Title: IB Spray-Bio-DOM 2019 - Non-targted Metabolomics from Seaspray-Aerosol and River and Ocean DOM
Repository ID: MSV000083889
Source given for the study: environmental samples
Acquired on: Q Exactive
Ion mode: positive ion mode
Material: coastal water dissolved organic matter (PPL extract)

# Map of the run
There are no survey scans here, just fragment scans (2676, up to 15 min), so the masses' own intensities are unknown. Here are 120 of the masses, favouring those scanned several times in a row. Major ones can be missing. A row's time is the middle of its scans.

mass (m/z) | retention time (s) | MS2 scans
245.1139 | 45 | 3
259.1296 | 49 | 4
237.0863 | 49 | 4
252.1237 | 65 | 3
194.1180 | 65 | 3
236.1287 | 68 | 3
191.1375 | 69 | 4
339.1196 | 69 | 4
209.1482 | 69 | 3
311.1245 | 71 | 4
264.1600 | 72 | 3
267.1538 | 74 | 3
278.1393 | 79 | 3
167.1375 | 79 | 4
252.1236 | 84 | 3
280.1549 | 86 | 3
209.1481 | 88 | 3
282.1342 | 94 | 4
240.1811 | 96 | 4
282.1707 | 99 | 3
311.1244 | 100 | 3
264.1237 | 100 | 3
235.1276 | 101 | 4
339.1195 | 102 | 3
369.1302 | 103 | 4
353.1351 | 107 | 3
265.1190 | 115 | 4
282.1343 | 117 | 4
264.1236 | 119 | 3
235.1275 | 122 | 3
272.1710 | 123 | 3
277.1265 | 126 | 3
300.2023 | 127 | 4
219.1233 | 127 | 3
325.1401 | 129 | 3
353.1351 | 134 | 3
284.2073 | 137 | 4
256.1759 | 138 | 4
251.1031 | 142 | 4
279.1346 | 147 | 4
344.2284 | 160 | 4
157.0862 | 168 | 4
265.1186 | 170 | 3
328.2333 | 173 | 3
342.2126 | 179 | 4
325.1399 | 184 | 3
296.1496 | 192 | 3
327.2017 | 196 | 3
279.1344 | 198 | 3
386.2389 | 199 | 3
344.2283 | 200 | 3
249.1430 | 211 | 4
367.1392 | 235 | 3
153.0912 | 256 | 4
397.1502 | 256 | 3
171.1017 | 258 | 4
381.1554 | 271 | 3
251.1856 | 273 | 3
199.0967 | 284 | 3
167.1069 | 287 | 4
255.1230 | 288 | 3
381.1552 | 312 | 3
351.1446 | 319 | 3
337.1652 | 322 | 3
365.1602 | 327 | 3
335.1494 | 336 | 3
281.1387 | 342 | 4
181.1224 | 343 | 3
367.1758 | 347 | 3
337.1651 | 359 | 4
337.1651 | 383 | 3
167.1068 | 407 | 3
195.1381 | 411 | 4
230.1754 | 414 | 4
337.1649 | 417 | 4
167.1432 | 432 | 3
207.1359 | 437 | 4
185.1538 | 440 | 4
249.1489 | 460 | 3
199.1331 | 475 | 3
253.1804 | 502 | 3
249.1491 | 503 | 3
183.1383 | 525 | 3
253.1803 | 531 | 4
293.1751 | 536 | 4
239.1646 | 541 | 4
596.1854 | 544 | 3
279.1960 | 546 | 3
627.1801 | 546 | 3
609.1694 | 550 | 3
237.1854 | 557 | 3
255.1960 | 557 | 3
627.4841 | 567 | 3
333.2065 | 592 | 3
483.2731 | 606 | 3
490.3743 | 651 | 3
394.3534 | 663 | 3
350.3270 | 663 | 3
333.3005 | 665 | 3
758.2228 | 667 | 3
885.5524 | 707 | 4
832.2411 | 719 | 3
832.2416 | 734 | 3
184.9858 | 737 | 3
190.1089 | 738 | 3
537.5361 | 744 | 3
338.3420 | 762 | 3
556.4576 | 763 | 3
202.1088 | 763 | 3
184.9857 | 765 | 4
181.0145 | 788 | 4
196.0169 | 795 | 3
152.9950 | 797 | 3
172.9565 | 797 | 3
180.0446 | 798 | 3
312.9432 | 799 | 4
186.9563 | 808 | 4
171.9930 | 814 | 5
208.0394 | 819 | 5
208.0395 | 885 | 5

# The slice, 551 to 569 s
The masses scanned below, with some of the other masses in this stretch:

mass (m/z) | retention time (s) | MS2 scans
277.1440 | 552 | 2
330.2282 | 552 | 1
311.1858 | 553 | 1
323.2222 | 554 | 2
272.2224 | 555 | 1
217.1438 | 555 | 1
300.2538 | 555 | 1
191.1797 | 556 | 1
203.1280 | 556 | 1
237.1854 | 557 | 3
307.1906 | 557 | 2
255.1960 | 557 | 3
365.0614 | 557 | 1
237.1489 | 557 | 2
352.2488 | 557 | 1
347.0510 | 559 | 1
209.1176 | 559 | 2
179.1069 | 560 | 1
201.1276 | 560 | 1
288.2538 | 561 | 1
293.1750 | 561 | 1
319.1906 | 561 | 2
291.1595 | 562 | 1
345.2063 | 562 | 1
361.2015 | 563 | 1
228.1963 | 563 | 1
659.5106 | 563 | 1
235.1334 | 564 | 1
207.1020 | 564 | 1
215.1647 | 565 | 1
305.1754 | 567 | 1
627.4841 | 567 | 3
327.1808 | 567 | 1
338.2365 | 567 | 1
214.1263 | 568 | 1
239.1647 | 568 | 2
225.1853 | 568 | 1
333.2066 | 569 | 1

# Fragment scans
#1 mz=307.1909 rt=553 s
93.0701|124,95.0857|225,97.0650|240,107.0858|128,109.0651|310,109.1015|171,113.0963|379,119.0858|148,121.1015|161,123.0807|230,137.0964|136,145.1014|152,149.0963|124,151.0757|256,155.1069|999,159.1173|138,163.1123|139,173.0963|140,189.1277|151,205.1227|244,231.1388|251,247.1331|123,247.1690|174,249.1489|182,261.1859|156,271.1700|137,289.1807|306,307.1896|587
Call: The ion is C18H27O4+.

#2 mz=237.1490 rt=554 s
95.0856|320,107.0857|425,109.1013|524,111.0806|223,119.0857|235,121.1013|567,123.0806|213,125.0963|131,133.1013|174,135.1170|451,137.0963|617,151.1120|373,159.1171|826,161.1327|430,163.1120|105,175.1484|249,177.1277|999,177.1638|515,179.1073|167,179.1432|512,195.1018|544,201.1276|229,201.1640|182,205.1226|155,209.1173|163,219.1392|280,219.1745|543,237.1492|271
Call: The ion is C14H21O3+.

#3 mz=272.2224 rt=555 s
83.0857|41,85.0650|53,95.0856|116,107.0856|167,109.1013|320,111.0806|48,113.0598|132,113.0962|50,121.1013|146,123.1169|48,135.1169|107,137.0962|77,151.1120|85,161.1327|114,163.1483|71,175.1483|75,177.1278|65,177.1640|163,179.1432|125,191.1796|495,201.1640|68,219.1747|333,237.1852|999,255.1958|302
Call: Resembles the [M+NH4]+ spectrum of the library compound (CC(=CC1CCC(C)C2CCC3(C)OC123)C(=O)O, m/z 268.1907); the precursor differs by +H4. So [M+NH4]+ of C15H26O3. Treat the relationship as a lead only.

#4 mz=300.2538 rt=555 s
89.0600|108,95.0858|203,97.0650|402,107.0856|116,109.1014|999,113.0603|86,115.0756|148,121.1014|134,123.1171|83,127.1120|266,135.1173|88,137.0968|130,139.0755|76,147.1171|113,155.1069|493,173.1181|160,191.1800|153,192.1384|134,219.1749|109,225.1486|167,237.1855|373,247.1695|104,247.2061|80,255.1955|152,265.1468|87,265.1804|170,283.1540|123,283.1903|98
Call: Losses from the precursor: C2H7N to 255.1955. Ion C17H34NO3+, likely [M+NH4]+ of C17H30O3; structure open.

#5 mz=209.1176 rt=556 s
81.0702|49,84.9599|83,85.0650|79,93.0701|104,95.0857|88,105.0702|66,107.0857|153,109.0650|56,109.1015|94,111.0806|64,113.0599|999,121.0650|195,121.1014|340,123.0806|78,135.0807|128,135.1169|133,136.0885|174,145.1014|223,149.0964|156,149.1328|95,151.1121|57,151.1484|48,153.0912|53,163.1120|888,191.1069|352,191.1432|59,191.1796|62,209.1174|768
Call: The ion is C12H17O3+.

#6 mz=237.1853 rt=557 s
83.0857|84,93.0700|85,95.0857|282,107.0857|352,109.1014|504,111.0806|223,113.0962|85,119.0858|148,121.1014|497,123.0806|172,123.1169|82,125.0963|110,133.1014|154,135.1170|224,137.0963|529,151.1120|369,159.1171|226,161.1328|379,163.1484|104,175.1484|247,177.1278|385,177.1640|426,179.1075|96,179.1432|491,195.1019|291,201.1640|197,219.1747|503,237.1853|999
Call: Elutes with scan 3, and together they fit one molecule, C15H26O3, as [M+NH4]+ there and [M+H-H2O]+ here. The ion is then C15H25O2+.

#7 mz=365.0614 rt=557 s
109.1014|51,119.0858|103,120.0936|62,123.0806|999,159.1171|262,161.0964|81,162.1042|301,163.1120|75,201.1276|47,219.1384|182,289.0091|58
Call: Small ions: 163.1120 C11H15O+, 159.1171 C12H15+, 119.0858 C9H11+, 109.1014 C8H13+. Candidate ion formulas, none certain: C15H18BrN4O2+, score 0.79. The first would be C15H17BrN4O2 as [M+H]+. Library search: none.

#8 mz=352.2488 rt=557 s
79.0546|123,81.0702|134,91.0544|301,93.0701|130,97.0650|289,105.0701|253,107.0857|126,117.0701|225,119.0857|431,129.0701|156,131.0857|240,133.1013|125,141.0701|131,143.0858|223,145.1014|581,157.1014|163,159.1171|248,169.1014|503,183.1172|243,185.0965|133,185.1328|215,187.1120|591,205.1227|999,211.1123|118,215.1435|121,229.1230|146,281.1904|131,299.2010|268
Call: Ion C20H34NO4+, likely [M+NH4]+ of C20H30O4; structure open.

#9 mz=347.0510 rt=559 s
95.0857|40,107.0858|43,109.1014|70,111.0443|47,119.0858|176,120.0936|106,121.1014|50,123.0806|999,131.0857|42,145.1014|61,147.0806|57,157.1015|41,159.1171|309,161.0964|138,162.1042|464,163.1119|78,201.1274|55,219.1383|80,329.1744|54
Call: Small ions: 163.1119 C11H15O+, 145.1014 C11H13+, 119.0858 C9H11+, 109.1014 C8H13+. Candidate ion formulas, none certain: C18H16ClO3S+, score 0.21; C15H16BrN4O+, score 0.14. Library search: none.

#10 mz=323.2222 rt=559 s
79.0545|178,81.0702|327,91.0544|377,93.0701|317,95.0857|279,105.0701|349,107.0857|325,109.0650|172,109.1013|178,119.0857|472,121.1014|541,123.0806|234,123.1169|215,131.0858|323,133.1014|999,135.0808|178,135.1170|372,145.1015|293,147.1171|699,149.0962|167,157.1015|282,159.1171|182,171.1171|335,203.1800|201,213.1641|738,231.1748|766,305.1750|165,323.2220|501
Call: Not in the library, but it fragments like 3-HYDROXY-4-(SUCCIN-2-YL)-CARYOLANE delta-LACTONE (CC12CCC3C(CC3(C)C)C3(C1)OC(=O)CC(C(=O)O)C3CC2) offset by +2.0157 = +H2. That gives C19H30O4 ([M+H]+). Treat the relationship as a lead only.

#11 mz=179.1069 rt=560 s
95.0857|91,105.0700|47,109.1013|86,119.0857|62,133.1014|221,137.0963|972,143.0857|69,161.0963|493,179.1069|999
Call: The ion is C11H15O2+. Likely class: Organooxygen compounds.

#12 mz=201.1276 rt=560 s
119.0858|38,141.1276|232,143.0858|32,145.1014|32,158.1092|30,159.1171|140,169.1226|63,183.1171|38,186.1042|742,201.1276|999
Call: The ion is C14H17O+.

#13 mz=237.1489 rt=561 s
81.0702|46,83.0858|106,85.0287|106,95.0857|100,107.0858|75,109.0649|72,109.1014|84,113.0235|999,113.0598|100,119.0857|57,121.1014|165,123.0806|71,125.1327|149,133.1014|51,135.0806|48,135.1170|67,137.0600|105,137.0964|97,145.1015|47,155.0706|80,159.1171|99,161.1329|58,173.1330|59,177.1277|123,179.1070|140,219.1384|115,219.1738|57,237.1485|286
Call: The ion is C14H21O3+.

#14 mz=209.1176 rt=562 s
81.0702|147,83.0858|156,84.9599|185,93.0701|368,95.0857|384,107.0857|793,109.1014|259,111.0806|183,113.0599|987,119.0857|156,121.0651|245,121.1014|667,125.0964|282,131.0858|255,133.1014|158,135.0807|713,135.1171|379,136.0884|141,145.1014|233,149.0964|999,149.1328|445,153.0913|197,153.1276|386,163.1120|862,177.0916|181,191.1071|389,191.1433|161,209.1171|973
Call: The ion is C12H17O3+.

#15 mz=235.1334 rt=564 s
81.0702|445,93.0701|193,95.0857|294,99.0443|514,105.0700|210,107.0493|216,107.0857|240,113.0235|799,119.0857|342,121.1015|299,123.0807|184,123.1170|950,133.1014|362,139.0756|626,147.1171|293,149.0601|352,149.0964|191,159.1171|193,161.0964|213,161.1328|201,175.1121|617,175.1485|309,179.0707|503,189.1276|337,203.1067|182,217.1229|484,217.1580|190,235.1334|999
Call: The ion is C14H19O3+.

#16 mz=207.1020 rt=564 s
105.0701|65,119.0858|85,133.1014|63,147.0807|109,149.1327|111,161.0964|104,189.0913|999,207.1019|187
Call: The ion is C12H15O3+.

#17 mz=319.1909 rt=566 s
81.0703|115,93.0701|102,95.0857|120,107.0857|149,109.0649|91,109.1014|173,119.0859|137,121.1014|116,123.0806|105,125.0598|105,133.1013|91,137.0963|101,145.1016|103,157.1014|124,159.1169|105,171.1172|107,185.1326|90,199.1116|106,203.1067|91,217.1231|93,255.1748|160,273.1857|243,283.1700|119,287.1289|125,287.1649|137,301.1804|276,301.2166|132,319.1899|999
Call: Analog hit: parthenolide | C=C1C(=O)OC2C1CCC(C)=CCCC1(C)OC21 | [M+H]+ | delta +70.0419 | +C4H6O. Formula C19H26O4, [M+H]+. Treat the relationship as a lead only.

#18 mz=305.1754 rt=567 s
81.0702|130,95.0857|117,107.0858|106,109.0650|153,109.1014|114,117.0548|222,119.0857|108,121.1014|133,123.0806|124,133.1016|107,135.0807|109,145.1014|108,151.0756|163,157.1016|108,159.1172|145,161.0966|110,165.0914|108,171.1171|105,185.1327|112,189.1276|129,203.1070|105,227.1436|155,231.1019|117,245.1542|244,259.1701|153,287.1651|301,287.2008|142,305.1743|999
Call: The ion is C18H25O4+.

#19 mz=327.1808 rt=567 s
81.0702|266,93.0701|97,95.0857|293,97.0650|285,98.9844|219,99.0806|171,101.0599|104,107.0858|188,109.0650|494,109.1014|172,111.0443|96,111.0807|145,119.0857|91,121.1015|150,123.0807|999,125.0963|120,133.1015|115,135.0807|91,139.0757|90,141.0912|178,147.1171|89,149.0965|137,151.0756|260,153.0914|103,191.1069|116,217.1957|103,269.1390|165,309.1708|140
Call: Ion formula probably C17H27O6+. This ion alone may not settle the call.

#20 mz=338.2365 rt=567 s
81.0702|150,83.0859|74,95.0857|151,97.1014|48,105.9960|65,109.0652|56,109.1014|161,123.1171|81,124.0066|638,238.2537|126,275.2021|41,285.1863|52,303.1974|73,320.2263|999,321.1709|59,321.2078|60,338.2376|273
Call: Ion C16H36NO4S+, likely [M+H]+ of C16H35NO4S; structure open. Likely class: Organic sulfonic acids and derivatives.
Chance of each structure for C16H35NO4S [M+H]+: CCCCCCCCCCCCCC(O)C(N)CS(=O)(=O)O (in silico), p=0.14; CCCCCCCCCCCCC(O)CC(N)CS(=O)(=O)O (in silico), p=0.04; something else, p=0.82

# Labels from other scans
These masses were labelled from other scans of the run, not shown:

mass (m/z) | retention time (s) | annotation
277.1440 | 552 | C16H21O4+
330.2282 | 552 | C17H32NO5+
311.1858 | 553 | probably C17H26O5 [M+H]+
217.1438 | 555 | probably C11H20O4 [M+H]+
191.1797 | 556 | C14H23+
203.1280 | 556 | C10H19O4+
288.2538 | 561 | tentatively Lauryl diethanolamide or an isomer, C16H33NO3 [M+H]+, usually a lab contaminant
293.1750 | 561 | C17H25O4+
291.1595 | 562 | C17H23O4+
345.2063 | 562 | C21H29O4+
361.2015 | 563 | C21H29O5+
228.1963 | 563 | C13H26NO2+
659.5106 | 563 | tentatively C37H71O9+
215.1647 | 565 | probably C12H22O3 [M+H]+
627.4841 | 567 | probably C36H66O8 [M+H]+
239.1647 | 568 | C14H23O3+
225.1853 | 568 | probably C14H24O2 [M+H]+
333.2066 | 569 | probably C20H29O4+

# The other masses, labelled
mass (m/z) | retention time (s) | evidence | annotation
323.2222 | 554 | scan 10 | probably C19H30O4 [M+H]+
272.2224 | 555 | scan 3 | probably C15H26O3 [M+NH4]+
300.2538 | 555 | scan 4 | probably C17H30O3 [M+NH4]+
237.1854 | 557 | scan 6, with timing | probably [M+H-H2O]+ of the molecule that gives 272.2224 (C15H26O3)
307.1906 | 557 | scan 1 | C18H27O4+
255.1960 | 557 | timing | probably [M+H]+ of the molecule that gives 272.2224 (C15H26O3)
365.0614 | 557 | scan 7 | unlabelled
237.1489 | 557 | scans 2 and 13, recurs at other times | C14H21O3+ (perhaps background, or a peak's tail)
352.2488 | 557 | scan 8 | probably C20H30O4 [M+NH4]+
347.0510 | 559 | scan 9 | unlabelled
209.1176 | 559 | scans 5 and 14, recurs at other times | C12H17O3+ (perhaps background, or a peak's tail)
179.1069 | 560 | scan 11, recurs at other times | C11H15O2+ (perhaps background, or a peak's tail)
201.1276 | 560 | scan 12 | C14H17O+
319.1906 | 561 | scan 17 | probably C19H26O4 [M+H]+
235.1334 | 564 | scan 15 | C14H19O3+
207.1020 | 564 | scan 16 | C12H15O3+
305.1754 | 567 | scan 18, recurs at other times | C18H25O4+ (perhaps background, or a peak's tail)
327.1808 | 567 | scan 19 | tentatively C17H27O6+
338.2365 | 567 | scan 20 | probably C16H35NO4S [M+H]+
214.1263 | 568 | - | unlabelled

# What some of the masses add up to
- At 555 s, 3 masses probably come from one molecule, C15H26O3: 272.2224 [M+NH4]+, 255.1960 [M+H]+ and 237.1854 [M+H-H2O]+.